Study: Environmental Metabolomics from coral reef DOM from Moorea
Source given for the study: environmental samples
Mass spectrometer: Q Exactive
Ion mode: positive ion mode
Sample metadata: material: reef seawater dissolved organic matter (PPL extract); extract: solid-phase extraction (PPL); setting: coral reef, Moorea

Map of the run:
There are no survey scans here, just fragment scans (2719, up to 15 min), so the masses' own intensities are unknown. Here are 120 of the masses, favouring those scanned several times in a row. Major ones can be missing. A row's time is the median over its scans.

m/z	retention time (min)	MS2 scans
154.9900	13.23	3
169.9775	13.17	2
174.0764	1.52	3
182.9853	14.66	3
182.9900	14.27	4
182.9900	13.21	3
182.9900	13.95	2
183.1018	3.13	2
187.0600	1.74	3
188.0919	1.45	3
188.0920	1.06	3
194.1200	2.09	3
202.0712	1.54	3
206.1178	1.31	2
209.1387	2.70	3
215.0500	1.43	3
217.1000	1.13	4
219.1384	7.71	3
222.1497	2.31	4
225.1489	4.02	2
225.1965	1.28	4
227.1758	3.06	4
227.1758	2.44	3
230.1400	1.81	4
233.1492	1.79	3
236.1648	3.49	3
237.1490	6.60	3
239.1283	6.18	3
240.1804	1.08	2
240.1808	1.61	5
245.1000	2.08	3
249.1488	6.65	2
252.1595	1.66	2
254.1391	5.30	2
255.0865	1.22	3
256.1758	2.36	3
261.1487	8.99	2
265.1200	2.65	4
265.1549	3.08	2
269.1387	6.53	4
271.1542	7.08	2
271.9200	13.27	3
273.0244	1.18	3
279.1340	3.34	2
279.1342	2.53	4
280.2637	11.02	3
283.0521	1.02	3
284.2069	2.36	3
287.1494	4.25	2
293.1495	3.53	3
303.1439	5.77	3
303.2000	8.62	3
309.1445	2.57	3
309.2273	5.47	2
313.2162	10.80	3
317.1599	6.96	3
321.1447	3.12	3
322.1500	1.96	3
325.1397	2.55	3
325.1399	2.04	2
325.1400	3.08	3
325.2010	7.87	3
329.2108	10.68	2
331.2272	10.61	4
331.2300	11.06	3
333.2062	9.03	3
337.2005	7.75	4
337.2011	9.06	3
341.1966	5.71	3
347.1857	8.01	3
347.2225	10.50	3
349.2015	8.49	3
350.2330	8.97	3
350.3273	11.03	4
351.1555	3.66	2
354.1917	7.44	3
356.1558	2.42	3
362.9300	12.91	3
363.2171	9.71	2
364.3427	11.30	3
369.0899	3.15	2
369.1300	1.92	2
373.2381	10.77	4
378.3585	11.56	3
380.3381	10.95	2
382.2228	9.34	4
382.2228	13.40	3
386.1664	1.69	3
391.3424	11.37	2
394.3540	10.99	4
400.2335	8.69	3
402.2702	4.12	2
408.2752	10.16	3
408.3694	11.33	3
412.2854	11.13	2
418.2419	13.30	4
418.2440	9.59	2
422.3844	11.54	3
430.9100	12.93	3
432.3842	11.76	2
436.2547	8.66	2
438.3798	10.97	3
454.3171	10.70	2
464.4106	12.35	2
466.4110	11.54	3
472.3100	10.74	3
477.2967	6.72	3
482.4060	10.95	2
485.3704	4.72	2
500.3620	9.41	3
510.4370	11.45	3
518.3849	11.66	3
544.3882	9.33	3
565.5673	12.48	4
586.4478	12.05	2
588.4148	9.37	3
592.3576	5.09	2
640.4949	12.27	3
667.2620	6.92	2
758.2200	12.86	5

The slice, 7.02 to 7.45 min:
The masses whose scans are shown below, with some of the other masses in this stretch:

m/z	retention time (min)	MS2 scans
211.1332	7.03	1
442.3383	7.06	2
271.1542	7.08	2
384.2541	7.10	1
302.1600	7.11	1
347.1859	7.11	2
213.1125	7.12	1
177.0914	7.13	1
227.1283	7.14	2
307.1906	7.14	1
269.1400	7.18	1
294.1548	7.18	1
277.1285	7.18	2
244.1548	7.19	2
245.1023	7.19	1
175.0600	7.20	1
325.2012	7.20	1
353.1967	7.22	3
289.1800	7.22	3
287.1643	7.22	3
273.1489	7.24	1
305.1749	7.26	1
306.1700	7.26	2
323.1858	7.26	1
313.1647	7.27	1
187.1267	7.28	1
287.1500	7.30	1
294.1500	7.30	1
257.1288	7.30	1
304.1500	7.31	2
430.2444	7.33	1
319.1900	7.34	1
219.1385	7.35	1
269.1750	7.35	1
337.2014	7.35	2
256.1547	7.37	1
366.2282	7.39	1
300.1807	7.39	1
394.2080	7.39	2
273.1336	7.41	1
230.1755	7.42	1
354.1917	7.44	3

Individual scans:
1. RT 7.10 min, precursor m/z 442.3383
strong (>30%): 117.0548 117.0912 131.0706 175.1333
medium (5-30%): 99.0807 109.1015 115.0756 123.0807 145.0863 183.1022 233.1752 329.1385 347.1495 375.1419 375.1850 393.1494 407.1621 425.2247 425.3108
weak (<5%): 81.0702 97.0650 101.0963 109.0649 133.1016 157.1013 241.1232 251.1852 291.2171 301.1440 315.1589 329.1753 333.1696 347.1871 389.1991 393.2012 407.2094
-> [M+NH4]+ of C21H44O8; a weak lead is PPG (7), CC(O)COC(C)COC(C)COC(C)COC(C)COC(C)COC(C)CO or something close to it. Class: Organooxygen compounds.
Structure candidates for C21H44O8 [M+NH4]+, most likely first: 0.39 PPG (7), CC(O)COC(C)COC(C)COC(C)COC(C)COC(C)COC(C)CO; 0.16 OCCCOCCCOCCCOCCCOCCCOCCCOCCCO; 0.45 something else
Fragment ions: 97.0650 = C6H9O+; 99.0807 = C6H11O+; 101.0963 = C6H13O+; 109.1015 = C8H13+; 115.0756 = C6H11O2+; 117.0548 = C5H9O3+; 117.0912 = C6H13O2+; 123.0807 = C8H11O+; 131.0706 = C6H11O3+; 145.0863 = C7H13O3+; 175.1333 = C9H19O3+; 183.1022 = C10H15O3+; 233.1752 = C12H25O4+; 425.3108 = C21H45O8+ (loss of NH3)

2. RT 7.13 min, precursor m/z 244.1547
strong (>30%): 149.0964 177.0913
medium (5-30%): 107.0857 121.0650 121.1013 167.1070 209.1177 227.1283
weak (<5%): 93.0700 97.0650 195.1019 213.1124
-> Composition C12H22NO4+; not identified further.
Fragment ions: 97.0650 = C6H9O+ (loss of C6H13NO3); 107.0857 = C8H11+ (loss of C4H11NO4); 121.0650 = C8H9O+; 121.1013 = C9H13+ (loss of C3H9NO4); 149.0964 = C10H13O+; 167.1070 = C10H15O2+ (loss of C2H7NO2); 177.0913 = C11H13O2+; 195.1019 = C11H15O3+; 209.1177 = C12H17O3+ (loss of H2O + NH3); 227.1283 = C12H19O4+ (loss of NH3)

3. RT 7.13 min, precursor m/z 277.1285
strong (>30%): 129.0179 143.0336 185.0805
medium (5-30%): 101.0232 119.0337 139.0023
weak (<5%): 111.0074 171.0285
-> [M+H]+ of C12H20O7; best candidate, uncertain: CCCCOC(=O)CC(O)(CC(=O)OC)C(=O)OC. Class: Carboxylic acids and derivatives.
Structure candidates for C12H20O7 [M+H]+, most likely first: 0.50 CCCCOC(=O)CC(O)(CC(=O)OC)C(=O)OC; 0.50 something else
Fragment ions: 101.0232 = C4H5O3+ (loss of C8H16O4); 119.0337 = C4H7O4+ (loss of C8H14O3); 129.0179 = C5H5O4+ (loss of C7H16O3); 143.0336 = C6H7O4+ (loss of C6H14O3); 185.0805 = C9H13O4+ (loss of C3H8O3)

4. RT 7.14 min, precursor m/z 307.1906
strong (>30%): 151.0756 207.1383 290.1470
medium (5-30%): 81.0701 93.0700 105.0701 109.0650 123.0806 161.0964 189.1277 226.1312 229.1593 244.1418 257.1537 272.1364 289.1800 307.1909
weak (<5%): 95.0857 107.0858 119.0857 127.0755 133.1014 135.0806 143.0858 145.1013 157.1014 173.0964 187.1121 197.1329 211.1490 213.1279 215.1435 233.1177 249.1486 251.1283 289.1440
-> Composition C18H27O4+; not identified further.
Fragment ions: 81.0701 = C6H9+; 93.0700 = C7H9+; 105.0701 = C8H9+; 109.0650 = C7H9O+ (loss of C11H18O3); 119.0857 = C9H11+ (loss of C9H16O4); 123.0806 = C8H11O+ (loss of C10H16O3); 143.0858 = C11H11+ (loss of C7H16O4); 145.1013 = C11H13+ (loss of C7H14O4); 151.0756 = C9H11O2+ (loss of C9H16O2); 161.0964 = C11H13O+ (loss of C7H14O3); 173.0964 = C12H13O+ (loss of C6H14O3); 187.1121 = C13H15O+ (loss of C5H12O3); 189.1277 = C13H17O+ (loss of C5H10O3); 197.1329 = C15H17+; 207.1383 = C13H19O2+ (loss of C5H8O2); 213.1279 = C15H17O+; 215.1435 = C15H19O+ (loss of C3H8O3); 229.1593 = C16H21O+ (loss of C2H6O3); 249.1486 = C15H21O3+ (loss of C3H6O); 251.1283 = C14H19O4+ (loss of C4H8); 257.1537 = C17H21O2+; 289.1800 = C18H25O3+ (loss of H2O); 307.1909 = C18H27O4+ (precursor)

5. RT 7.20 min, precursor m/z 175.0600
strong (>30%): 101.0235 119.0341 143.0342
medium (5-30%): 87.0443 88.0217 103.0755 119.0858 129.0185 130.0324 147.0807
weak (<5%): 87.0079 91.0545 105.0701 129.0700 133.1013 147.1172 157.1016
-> [M+H]+ of C7H10O5; best candidate, uncertain: dimethyl 3-oxopentanedioate, COC(=O)CC(=O)CC(=O)OC. Class: Keto acids and derivatives.
Structure candidates for C7H10O5 [M+H]+, most likely first: 0.62 dimethyl 3-oxopentanedioate, COC(=O)CC(=O)CC(=O)OC; 0.08 3-O-[(E)-2-methoxyethenyl] 1-O-methyl propanedioate, COC=COC(=O)CC(=O)OC; 0.04 dimethyl 2-acetylpropanedioate, COC(=O)C(C(C)=O)C(=O)OC; 0.26 something else
Fragment ions: 87.0079 = C3H3O3+ (loss of C4H8O2); 87.0443 = C4H7O2+ (loss of C3H4O3); 101.0235 = C4H5O3+ (loss of C3H6O2); 103.0755 = C5H11O2+ (loss of C2O3); 119.0341 = C4H7O4+ (loss of C3H4O); 129.0185 = C5H5O4+ (loss of C2H6O); 143.0342 = C6H7O4+ (loss of CH4O)

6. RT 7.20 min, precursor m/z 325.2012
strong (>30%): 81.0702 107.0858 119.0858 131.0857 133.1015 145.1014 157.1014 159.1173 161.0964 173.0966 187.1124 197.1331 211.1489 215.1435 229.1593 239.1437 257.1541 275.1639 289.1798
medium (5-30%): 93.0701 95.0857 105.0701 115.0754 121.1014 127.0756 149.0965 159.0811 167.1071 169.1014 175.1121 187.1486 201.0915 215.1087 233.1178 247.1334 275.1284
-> C18H29O5+; most likely C18H28O5 as [M+H]+. No structure assigned.
Fragment ions: 81.0702 = C6H9+; 93.0701 = C7H9+; 95.0857 = C7H11+; 105.0701 = C8H9+; 107.0858 = C8H11+; 115.0754 = C6H11O2+; 119.0858 = C9H11+; 121.1014 = C9H13+; 127.0756 = C7H11O2+ (loss of C11H18O3); 131.0857 = C10H11+ (loss of C8H18O5); 133.1015 = C10H13+ (loss of C8H16O5); 145.1014 = C11H13+ (loss of C7H16O5); 149.0965 = C10H13O+ (loss of C8H16O4); 157.1014 = C12H13+; 159.0811 = C11H11O+; 159.1173 = C12H15+ (loss of C6H14O5); 161.0964 = C11H13O+ (loss of C7H16O4); 167.1071 = C10H15O2+ (loss of C8H14O3); 169.1014 = C13H13+; 173.0966 = C12H13O+; 175.1121 = C12H15O+ (loss of C6H14O4); 187.1486 = C14H19+ (loss of C4H10O5); 197.1331 = C15H17+; 211.1489 = C16H19+; 215.1435 = C15H19O+; 229.1593 = C16H21O+; 239.1437 = C17H19O+; 247.1334 = C15H19O3+; 257.1541 = C17H21O2+; 275.1639 = C17H23O3+; 289.1798 = C18H25O3+ (loss of 2 H2O)

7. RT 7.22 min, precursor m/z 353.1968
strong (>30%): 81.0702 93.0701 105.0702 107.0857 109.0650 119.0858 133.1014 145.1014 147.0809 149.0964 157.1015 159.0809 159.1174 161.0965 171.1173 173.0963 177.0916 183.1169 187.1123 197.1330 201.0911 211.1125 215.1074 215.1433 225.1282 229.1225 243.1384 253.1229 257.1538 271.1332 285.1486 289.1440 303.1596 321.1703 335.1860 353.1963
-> C19H29O6+; most likely C19H28O6 as [M+H]+. No structure assigned.
Fragment ions: 81.0702 = C6H9+; 93.0701 = C7H9+; 105.0702 = C8H9+; 107.0857 = C8H11+; 109.0650 = C7H9O+; 119.0858 = C9H11+; 133.1014 = C10H13+; 145.1014 = C11H13+; 147.0809 = C10H11O+; 149.0964 = C10H13O+; 157.1015 = C12H13+ (loss of C7H16O6); 159.0809 = C11H11O+ (loss of C8H18O5); 159.1174 = C12H15+ (loss of C7H14O6); 161.0965 = C11H13O+ (loss of C8H16O5); 171.1173 = C13H15+ (loss of C6H14O6); 173.0963 = C12H13O+ (loss of C7H16O5); 177.0916 = C11H13O2+ (loss of C8H16O4); 183.1169 = C14H15+; 187.1123 = C13H15O+ (loss of C6H14O5); 215.1433 = C15H19O+ (loss of C4H10O5); 225.1282 = C16H17O+; 243.1384 = C16H19O2+; 253.1229 = C17H17O2+; 257.1538 = C17H21O2+; 271.1332 = C17H19O3+; 285.1486 = C18H21O3+; 289.1440 = C17H21O4+; 303.1596 = C18H23O4+; 321.1703 = C18H25O5+ (loss of CH4O); 335.1860 = C19H27O5+ (loss of H2O); 353.1963 = C19H29O6+ (precursor)

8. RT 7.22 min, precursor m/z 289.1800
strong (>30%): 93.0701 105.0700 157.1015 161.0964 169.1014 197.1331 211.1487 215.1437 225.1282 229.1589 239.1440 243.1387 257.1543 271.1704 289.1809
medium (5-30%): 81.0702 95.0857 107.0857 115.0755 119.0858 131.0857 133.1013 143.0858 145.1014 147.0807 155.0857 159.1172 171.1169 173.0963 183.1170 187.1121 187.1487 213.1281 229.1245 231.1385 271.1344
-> Composition C18H25O3+; not identified further.
Fragment ions: 81.0702 = C6H9+; 93.0701 = C7H9+ (loss of C11H16O3); 95.0857 = C7H11+ (loss of C11H14O3); 105.0700 = C8H9+ (loss of C10H16O3); 107.0857 = C8H11+ (loss of C10H14O3); 115.0755 = C6H11O2+ (loss of C12H14O); 119.0858 = C9H11+ (loss of C9H14O3); 131.0857 = C10H11+ (loss of C8H14O3); 133.1013 = C10H13+ (loss of C8H12O3); 143.0858 = C11H11+ (loss of C7H14O3); 145.1014 = C11H13+ (loss of C7H12O3); 147.0807 = C10H11O+ (loss of C8H14O2); 155.0857 = C12H11+ (loss of C6H14O3); 157.1015 = C12H13+ (loss of C6H12O3); 159.1172 = C12H15+ (loss of C6H10O3); 161.0964 = C11H13O+ (loss of C7H12O2); 169.1014 = C13H13+ (loss of C5H12O3); 171.1169 = C13H15+ (loss of C5H10O3); 173.0963 = C12H13O+ (loss of C6H12O2); 183.1170 = C14H15+ (loss of C4H10O3); 187.1121 = C13H15O+ (loss of C5H10O2); 187.1487 = C14H19+ (loss of C4H6O3); 197.1331 = C15H17+ (loss of C3H8O3); 211.1487 = C16H19+ (loss of C2H6O3); 213.1281 = C15H17O+ (loss of C3H8O2); 215.1437 = C15H19O+ (loss of C3H6O2); 225.1282 = C16H17O+; 229.1589 = C16H21O+ (loss of C2H4O2); 231.1385 = C15H19O2+ (loss of C3H6O); 239.1440 = C17H19O+; 243.1387 = C16H19O2+ (loss of C2H6O); 257.1543 = C17H21O2+ (loss of CH4O); 271.1704 = C18H23O2+ (loss of H2O); 289.1809 = C18H25O3+ (precursor)

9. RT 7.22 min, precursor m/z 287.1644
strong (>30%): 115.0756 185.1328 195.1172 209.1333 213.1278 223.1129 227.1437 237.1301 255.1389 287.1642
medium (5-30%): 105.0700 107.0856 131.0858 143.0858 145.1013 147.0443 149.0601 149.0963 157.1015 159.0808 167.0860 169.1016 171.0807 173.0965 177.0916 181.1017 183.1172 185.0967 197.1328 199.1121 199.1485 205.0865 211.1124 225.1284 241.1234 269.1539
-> Composition C18H23O3+; not identified further.
Fragment ions: 105.0700 = C8H9+ (loss of C10H14O3); 107.0856 = C8H11+ (loss of C10H12O3); 115.0756 = C6H11O2+ (loss of C12H12O); 131.0858 = C10H11+ (loss of C8H12O3); 143.0858 = C11H11+ (loss of C7H12O3); 145.1013 = C11H13+ (loss of C7H10O3); 147.0443 = C9H7O2+ (loss of C9H16O); 149.0601 = C9H9O2+ (loss of C9H14O); 149.0963 = C10H13O+ (loss of C8H10O2); 157.1015 = C12H13+ (loss of C6H10O3); 159.0808 = C11H11O+ (loss of C7H12O2); 167.0860 = C13H11+ (loss of C5H12O3); 169.1016 = C13H13+ (loss of C5H10O3); 171.0807 = C12H11O+ (loss of C6H12O2); 173.0965 = C12H13O+ (loss of C6H10O2); 177.0916 = C11H13O2+ (loss of C7H10O); 181.1017 = C14H13+ (loss of C4H10O3); 183.1172 = C14H15+ (loss of C4H8O3); 185.0967 = C13H13O+ (loss of C5H10O2); 185.1328 = C14H17+ (loss of C4H6O3); 195.1172 = C15H15+ (loss of C3H8O3); 197.1328 = C15H17+ (loss of C3H6O3); 199.1121 = C14H15O+ (loss of C4H8O2); 199.1485 = C15H19+ (loss of C3H4O3); 205.0865 = C12H13O3+ (loss of C6H10); 209.1333 = C16H17+ (loss of C2H6O3); 211.1124 = C15H15O+ (loss of C3H8O2); 213.1278 = C15H17O+ (loss of C3H6O2); 223.1129 = C16H15O+; 225.1284 = C16H17O+ (loss of C2H6O2); 227.1437 = C16H19O+ (loss of C2H4O2); 241.1234 = C16H17O2+ (loss of C2H6O); 255.1389 = C17H19O2+ (loss of CH4O); 269.1539 = C18H21O2+ (loss of H2O); 287.1642 = C18H23O3+ (precursor)

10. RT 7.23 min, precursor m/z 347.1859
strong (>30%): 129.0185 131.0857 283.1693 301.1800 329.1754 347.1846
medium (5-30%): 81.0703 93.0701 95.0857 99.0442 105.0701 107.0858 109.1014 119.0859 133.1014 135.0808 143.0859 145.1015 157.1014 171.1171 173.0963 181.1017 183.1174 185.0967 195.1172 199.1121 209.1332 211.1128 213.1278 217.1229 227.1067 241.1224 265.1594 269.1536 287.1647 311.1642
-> Composition C20H27O5+; not identified further.
Fragment ions: 81.0703 = C6H9+; 93.0701 = C7H9+; 95.0857 = C7H11+; 99.0442 = C5H7O2+; 105.0701 = C8H9+; 107.0858 = C8H11+; 109.1014 = C8H13+; 119.0859 = C9H11+; 129.0185 = C5H5O4+; 131.0857 = C10H11+; 133.1014 = C10H13+; 135.0808 = C9H11O+; 143.0859 = C11H11+; 145.1015 = C11H13+; 157.1014 = C12H13+ (loss of C8H14O5); 171.1171 = C13H15+ (loss of C7H12O5); 173.0963 = C12H13O+ (loss of C8H14O4); 181.1017 = C14H13+ (loss of C6H14O5); 183.1174 = C14H15+ (loss of C6H12O5); 185.0967 = C13H13O+ (loss of C7H14O4); 195.1172 = C15H15+ (loss of C5H12O5); 199.1121 = C14H15O+ (loss of C6H12O4); 209.1332 = C16H17+ (loss of C4H10O5); 211.1128 = C15H15O+ (loss of C5H12O4); 213.1278 = C15H17O+ (loss of C5H10O4); 217.1229 = C14H17O2+ (loss of C6H10O3); 227.1067 = C15H15O2+ (loss of C5H12O3); 241.1224 = C16H17O2+ (loss of C4H10O3); 265.1594 = C19H21O+; 269.1536 = C18H21O2+ (loss of C2H6O3); 283.1693 = C19H23O2+ (loss of CH2O2 + H2O); 287.1647 = C18H23O3+ (loss of C2H4O2); 301.1800 = C19H25O3+ (loss of CH2O2); 311.1642 = C20H23O3+ (loss of 2 H2O); 329.1754 = C20H25O4+ (loss of H2O); 347.1846 = C20H27O5+ (precursor)

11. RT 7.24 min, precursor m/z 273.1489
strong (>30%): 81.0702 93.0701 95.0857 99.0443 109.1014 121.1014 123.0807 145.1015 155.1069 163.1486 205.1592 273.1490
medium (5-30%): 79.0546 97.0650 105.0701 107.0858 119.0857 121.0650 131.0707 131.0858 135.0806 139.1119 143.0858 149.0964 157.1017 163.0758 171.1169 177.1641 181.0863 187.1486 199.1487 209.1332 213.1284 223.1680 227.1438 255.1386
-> Composition C17H21O3+; not identified further.
Fragment ions: 79.0546 = C6H7+ (loss of C11H14O3); 81.0702 = C6H9+ (loss of C11H12O3); 93.0701 = C7H9+ (loss of C10H12O3); 95.0857 = C7H11+ (loss of C10H10O3); 97.0650 = C6H9O+ (loss of C11H12O2); 99.0443 = C5H7O2+ (loss of C12H14O); 105.0701 = C8H9+ (loss of C9H12O3); 107.0858 = C8H11+ (loss of C9H10O3); 109.1014 = C8H13+ (loss of C9H8O3); 119.0857 = C9H11+ (loss of C8H10O3); 121.0650 = C8H9O+ (loss of C9H12O2); 121.1014 = C9H13+ (loss of C8H8O3); 123.0807 = C8H11O+ (loss of C9H10O2); 131.0707 = C6H11O3+ (loss of C11H10); 131.0858 = C10H11+ (loss of C7H10O3); 135.0806 = C9H11O+ (loss of C8H10O2); 139.1119 = C9H15O+ (loss of C8H6O2); 143.0858 = C11H11+ (loss of C6H10O3); 145.1015 = C11H13+ (loss of C6H8O3); 149.0964 = C10H13O+ (loss of C7H8O2); 155.1069 = C9H15O2+ (loss of C8H6O); 157.1017 = C12H13+ (loss of C5H8O3); 163.0758 = C10H11O2+ (loss of C7H10O); 171.1169 = C13H15+ (loss of C4H6O3); 181.0863 = C10H13O3+ (loss of C7H8); 187.1486 = C14H19+ (loss of C3H2O3); 199.1487 = C15H19+ (loss of C2H2O3); 209.1332 = C16H17+ (loss of CH2O2 + H2O); 213.1284 = C15H17O+ (loss of C2H4O2); 227.1438 = C16H19O+ (loss of CH2O2); 255.1386 = C17H19O2+ (loss of H2O); 273.1490 = C17H21O3+ (precursor)

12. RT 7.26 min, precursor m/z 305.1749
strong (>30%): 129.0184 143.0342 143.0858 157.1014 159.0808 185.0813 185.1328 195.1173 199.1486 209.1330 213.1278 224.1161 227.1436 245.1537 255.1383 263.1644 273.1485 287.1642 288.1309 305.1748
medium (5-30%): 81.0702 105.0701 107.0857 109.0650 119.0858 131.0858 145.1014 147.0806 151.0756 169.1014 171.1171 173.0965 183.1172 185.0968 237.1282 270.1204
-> Composition C18H25O4+; not identified further.
Fragment ions: 81.0702 = C6H9+; 105.0701 = C8H9+; 107.0857 = C8H11+ (loss of C10H14O4); 109.0650 = C7H9O+ (loss of C11H16O3); 119.0858 = C9H11+ (loss of C9H14O4); 129.0184 = C5H5O4+ (loss of C13H20); 131.0858 = C10H11+ (loss of C8H14O4); 143.0342 = C6H7O4+ (loss of C12H18); 143.0858 = C11H11+ (loss of C7H14O4); 145.1014 = C11H13+ (loss of C7H12O4); 147.0806 = C10H11O+ (loss of C8H14O3); 151.0756 = C9H11O2+ (loss of C9H14O2); 157.1014 = C12H13+ (loss of C6H12O4); 159.0808 = C11H11O+ (loss of C7H14O3); 169.1014 = C13H13+ (loss of C5H12O4); 171.1171 = C13H15+ (loss of C5H10O4); 173.0965 = C12H13O+ (loss of C6H12O3); 183.1172 = C14H15+ (loss of C4H10O4); 185.0813 = C9H13O4+ (loss of C9H12); 185.0968 = C13H13O+ (loss of C5H12O3); 185.1328 = C14H17+ (loss of C4H8O4); 195.1173 = C15H15+; 199.1486 = C15H19+ (loss of C3H6O4); 209.1330 = C16H17+; 213.1278 = C15H17O+ (loss of C3H8O3); 227.1436 = C16H19O+ (loss of C2H6O3); 237.1282 = C17H17O+; 245.1537 = C16H21O2+ (loss of C2H4O2); 255.1383 = C17H19O2+; 263.1644 = C16H23O3+ (loss of C2H2O); 273.1485 = C17H21O3+ (loss of CH4O); 287.1642 = C18H23O3+ (loss of H2O); 305.1748 = C18H25O4+ (precursor)

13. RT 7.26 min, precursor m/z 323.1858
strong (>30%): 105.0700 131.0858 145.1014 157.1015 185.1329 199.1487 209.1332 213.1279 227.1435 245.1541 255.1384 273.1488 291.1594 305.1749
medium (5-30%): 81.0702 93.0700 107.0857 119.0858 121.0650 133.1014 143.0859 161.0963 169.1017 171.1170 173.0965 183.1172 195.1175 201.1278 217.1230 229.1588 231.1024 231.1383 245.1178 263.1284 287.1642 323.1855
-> Composition C18H27O5+; not identified further.
Fragment ions: 81.0702 = C6H9+; 93.0700 = C7H9+; 105.0700 = C8H9+; 107.0857 = C8H11+; 119.0858 = C9H11+; 121.0650 = C8H9O+; 131.0858 = C10H11+ (loss of C8H16O5); 133.1014 = C10H13+ (loss of C8H14O5); 143.0859 = C11H11+ (loss of C7H16O5); 145.1014 = C11H13+ (loss of C7H14O5); 157.1015 = C12H13+ (loss of C6H14O5); 161.0963 = C11H13O+ (loss of C7H14O4); 169.1017 = C13H13+; 171.1170 = C13H15+ (loss of C5H12O5); 173.0965 = C12H13O+ (loss of C6H14O4); 185.1329 = C14H17+ (loss of C4H10O5); 195.1175 = C15H15+; 199.1487 = C15H19+ (loss of C3H8O5); 201.1278 = C14H17O+ (loss of C4H10O4); 209.1332 = C16H17+; 213.1279 = C15H17O+; 217.1230 = C14H17O2+ (loss of C4H10O3); 227.1435 = C16H19O+; 229.1588 = C16H21O+ (loss of C2H6O4); 231.1383 = C15H19O2+ (loss of C3H8O3); 245.1178 = C15H17O3+; 245.1541 = C16H21O2+ (loss of C2H6O3); 255.1384 = C17H19O2+; 263.1284 = C15H19O4+ (loss of C3H8O); 273.1488 = C17H21O3+; 287.1642 = C18H23O3+ (loss of 2 H2O); 291.1594 = C17H23O4+ (loss of CH4O); 305.1749 = C18H25O4+ (loss of H2O); 323.1855 = C18H27O5+ (precursor)

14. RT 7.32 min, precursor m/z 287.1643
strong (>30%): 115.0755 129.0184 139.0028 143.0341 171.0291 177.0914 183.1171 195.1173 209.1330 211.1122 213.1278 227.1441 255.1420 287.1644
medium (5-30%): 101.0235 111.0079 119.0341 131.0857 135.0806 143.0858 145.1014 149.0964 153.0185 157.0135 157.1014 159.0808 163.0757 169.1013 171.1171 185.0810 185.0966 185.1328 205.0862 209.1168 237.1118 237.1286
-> Ion formula probably C18H23O3+.
Fragment ions: 101.0235 = C4H5O3+ (loss of C14H18); 111.0079 = C5H3O3+ (loss of C13H20); 115.0755 = C6H11O2+ (loss of C12H12O); 131.0857 = C10H11+ (loss of C8H12O3); 135.0806 = C9H11O+ (loss of C9H12O2); 143.0858 = C11H11+ (loss of C7H12O3); 145.1014 = C11H13+ (loss of C7H10O3); 149.0964 = C10H13O+ (loss of C8H10O2); 157.1014 = C12H13+ (loss of C6H10O3); 159.0808 = C11H11O+ (loss of C7H12O2); 163.0757 = C10H11O2+ (loss of C8H12O); 169.1013 = C13H13+ (loss of C5H10O3); 171.1171 = C13H15+ (loss of C5H8O3); 177.0914 = C11H13O2+ (loss of C7H10O); 183.1171 = C14H15+ (loss of C4H8O3); 185.0966 = C13H13O+ (loss of C5H10O2); 185.1328 = C14H17+ (loss of C4H6O3); 195.1173 = C15H15+ (loss of C3H8O3); 205.0862 = C12H13O3+ (loss of C6H10); 209.1168 = C12H17O3+ (loss of C6H6); 209.1330 = C16H17+ (loss of C2H6O3); 211.1122 = C15H15O+ (loss of C3H8O2); 213.1278 = C15H17O+ (loss of C3H6O2); 227.1441 = C16H19O+ (loss of C2H4O2); 237.1286 = C17H17O+; 287.1644 = C18H23O3+ (precursor)

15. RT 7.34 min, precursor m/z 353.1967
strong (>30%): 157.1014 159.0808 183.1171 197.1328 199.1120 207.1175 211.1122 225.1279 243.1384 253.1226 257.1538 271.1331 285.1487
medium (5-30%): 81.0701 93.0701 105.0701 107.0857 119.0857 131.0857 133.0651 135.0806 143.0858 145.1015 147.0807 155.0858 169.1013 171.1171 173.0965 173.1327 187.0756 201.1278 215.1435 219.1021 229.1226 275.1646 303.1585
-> C19H29O6+; most likely C19H28O6 as [M+H]+. No structure assigned.
Fragment ions: 81.0701 = C6H9+; 93.0701 = C7H9+; 105.0701 = C8H9+; 107.0857 = C8H11+; 119.0857 = C9H11+; 131.0857 = C10H11+; 133.0651 = C9H9O+; 135.0806 = C9H11O+; 143.0858 = C11H11+; 145.1015 = C11H13+; 147.0807 = C10H11O+; 155.0858 = C12H11+; 157.1014 = C12H13+ (loss of C7H16O6); 159.0808 = C11H11O+ (loss of C8H18O5); 169.1013 = C13H13+; 171.1171 = C13H15+ (loss of C6H14O6); 173.0965 = C12H13O+ (loss of C7H16O5); 173.1327 = C13H17+ (loss of C6H12O6); 183.1171 = C14H15+; 187.0756 = C12H11O2+; 201.1278 = C14H17O+ (loss of C5H12O5); 207.1175 = C16H15+; 215.1435 = C15H19O+ (loss of C4H10O5); 219.1021 = C13H15O3+ (loss of C6H14O3); 225.1279 = C16H17O+; 243.1384 = C16H19O2+; 253.1226 = C17H17O2+; 257.1538 = C17H21O2+; 271.1331 = C17H19O3+; 275.1646 = C17H23O3+ (loss of C2H6O3); 285.1487 = C18H21O3+; 303.1585 = C18H23O4+

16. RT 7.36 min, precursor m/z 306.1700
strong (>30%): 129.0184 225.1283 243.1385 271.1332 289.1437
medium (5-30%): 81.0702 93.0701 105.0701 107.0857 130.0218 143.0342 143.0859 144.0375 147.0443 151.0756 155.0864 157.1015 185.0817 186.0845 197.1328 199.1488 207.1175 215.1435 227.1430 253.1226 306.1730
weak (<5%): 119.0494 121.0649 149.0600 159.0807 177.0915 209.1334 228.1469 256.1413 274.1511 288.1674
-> C17H24NO4+; most likely C17H20O4 as [M+NH4]+. No structure assigned.
Fragment ions: 81.0702 = C6H9+; 93.0701 = C7H9+; 105.0701 = C8H9+; 107.0857 = C8H11+ (loss of C9H13NO4); 121.0649 = C8H9O+ (loss of C9H15NO3); 129.0184 = C5H5O4+ (loss of C12H19N); 143.0342 = C6H7O4+ (loss of C11H17N); 143.0859 = C11H11+ (loss of C6H13NO4); 147.0443 = C9H7O2+ (loss of C8H17NO2); 151.0756 = C9H11O2+ (loss of C8H13NO2); 155.0864 = C12H11+ (loss of C5H13NO4); 157.1015 = C12H13+ (loss of C5H11NO4); 185.0817 = C9H13O4+ (loss of C8H11N); 197.1328 = C15H17+ (loss of C2H7NO4); 199.1488 = C15H19+ (loss of C2H5NO4); 207.1175 = C16H15+; 215.1435 = C15H19O+ (loss of C2H5NO3); 225.1283 = C16H17O+; 227.1430 = C16H19O+ (loss of CH5NO3); 243.1385 = C16H19O2+ (loss of CH5NO2); 253.1226 = C17H17O2+ (loss of 2 H2O + NH3); 271.1332 = C17H19O3+ (loss of H2O + NH3); 289.1437 = C17H21O4+ (loss of NH3); 306.1730 = C17H24NO4+ (precursor)

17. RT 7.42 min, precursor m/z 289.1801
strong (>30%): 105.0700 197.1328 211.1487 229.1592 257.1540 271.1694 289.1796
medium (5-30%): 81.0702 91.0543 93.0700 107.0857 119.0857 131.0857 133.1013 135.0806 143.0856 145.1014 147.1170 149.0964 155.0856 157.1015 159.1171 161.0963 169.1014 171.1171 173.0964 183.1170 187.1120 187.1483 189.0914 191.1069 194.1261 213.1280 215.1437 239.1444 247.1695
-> Composition C18H25O3+; not identified further.
Fragment ions: 81.0702 = C6H9+; 91.0543 = C7H7+ (loss of C11H18O3); 93.0700 = C7H9+ (loss of C11H16O3); 105.0700 = C8H9+ (loss of C10H16O3); 107.0857 = C8H11+ (loss of C10H14O3); 119.0857 = C9H11+ (loss of C9H14O3); 131.0857 = C10H11+ (loss of C8H14O3); 133.1013 = C10H13+ (loss of C8H12O3); 135.0806 = C9H11O+ (loss of C9H14O2); 143.0856 = C11H11+ (loss of C7H14O3); 145.1014 = C11H13+ (loss of C7H12O3); 147.1170 = C11H15+ (loss of C7H10O3); 149.0964 = C10H13O+ (loss of C8H12O2); 155.0856 = C12H11+ (loss of C6H14O3); 157.1015 = C12H13+ (loss of C6H12O3); 159.1171 = C12H15+ (loss of C6H10O3); 161.0963 = C11H13O+ (loss of C7H12O2); 169.1014 = C13H13+ (loss of C5H12O3); 171.1171 = C13H15+ (loss of C5H10O3); 173.0964 = C12H13O+ (loss of C6H12O2); 183.1170 = C14H15+ (loss of C4H10O3); 187.1120 = C13H15O+ (loss of C5H10O2); 187.1483 = C14H19+ (loss of C4H6O3); 189.0914 = C12H13O2+ (loss of C6H12O); 191.1069 = C12H15O2+ (loss of C6H10O); 197.1328 = C15H17+ (loss of C3H8O3); 211.1487 = C16H19+ (loss of C2H6O3); 213.1280 = C15H17O+ (loss of C3H8O2); 215.1437 = C15H19O+ (loss of C3H6O2); 229.1592 = C16H21O+ (loss of C2H4O2); 247.1695 = C16H23O2+ (loss of C2H2O); 257.1540 = C17H21O2+ (loss of CH4O); 271.1694 = C18H23O2+ (loss of H2O); 289.1796 = C18H25O3+ (precursor)

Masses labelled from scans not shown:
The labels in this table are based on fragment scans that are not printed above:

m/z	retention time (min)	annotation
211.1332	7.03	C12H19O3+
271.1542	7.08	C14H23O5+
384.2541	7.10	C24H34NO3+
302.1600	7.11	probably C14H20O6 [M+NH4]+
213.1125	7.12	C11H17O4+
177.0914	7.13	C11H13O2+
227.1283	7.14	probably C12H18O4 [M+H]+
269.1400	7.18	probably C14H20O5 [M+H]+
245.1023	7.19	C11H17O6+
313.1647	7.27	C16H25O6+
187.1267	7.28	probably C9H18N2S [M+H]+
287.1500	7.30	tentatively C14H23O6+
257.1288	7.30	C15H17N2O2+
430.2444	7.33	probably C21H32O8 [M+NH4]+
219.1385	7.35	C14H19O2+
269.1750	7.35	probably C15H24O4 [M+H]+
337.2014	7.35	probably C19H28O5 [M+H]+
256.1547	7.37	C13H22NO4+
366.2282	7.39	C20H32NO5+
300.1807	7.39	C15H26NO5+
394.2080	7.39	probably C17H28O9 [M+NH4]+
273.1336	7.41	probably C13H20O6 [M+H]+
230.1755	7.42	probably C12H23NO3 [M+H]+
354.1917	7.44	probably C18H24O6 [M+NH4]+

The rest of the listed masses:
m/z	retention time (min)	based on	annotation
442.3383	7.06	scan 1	tentatively PPG (7) or an isomer, C21H44O8 [M+NH4]+, usually a lab contaminant
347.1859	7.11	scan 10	C20H27O5+
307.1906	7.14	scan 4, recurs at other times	C18H27O4+ (perhaps background, or a peak's tail)
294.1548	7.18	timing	probably [M+NH4]+ of the molecule that gives 277.1285 (tentatively CCCCOC(=O)CC(O)(CC(=O)OC)C(=O)OC), usually a lab contaminant
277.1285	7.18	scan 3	tentatively CCCCOC(=O)CC(O)(CC(=O)OC)C(=O)OC, C12H20O7 [M+H]+, usually a lab contaminant
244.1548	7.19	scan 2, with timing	probably [M+NH4]+ of the molecule that gives 227.1283 (C12H18O4)
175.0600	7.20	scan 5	tentatively dimethyl 3-oxopentanedioate, C7H10O5 [M+H]+
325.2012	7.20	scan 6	probably C18H28O5 [M+H]+
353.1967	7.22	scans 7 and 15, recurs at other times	probably C19H28O6 [M+H]+ (perhaps background, or a peak's tail)
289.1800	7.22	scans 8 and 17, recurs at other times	C18H25O3+ (perhaps background, or a peak's tail)
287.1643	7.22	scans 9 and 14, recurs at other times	C18H23O3+ (perhaps background, or a peak's tail)
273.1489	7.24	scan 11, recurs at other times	C17H21O3+ (perhaps background, or a peak's tail)
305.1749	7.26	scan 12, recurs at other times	C18H25O4+ (perhaps background, or a peak's tail)
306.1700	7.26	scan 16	probably C17H20O4 [M+NH4]+
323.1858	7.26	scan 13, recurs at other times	C18H27O5+ (perhaps background, or a peak's tail)
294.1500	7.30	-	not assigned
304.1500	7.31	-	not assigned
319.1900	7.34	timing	probably [M+H-H2O]+ of the molecule that gives 337.2014 (C19H28O5)

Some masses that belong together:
- At 7.14 min, 2 masses probably come from one molecule, C12H18O4: 227.1283 [M+H]+ and 244.1548 [M+NH4]+.
- At 7.18 min, 2 masses probably come from one molecule, tentatively CCCCOC(=O)CC(O)(CC(=O)OC)C(=O)OC (C12H20O7), usually a lab contaminant: 277.1285 [M+H]+ and 294.1548 [M+NH4]+.
- At 7.35 min, 2 masses probably come from one molecule, C19H28O5: 337.2014 [M+H]+ and 319.1900 [M+H-H2O]+.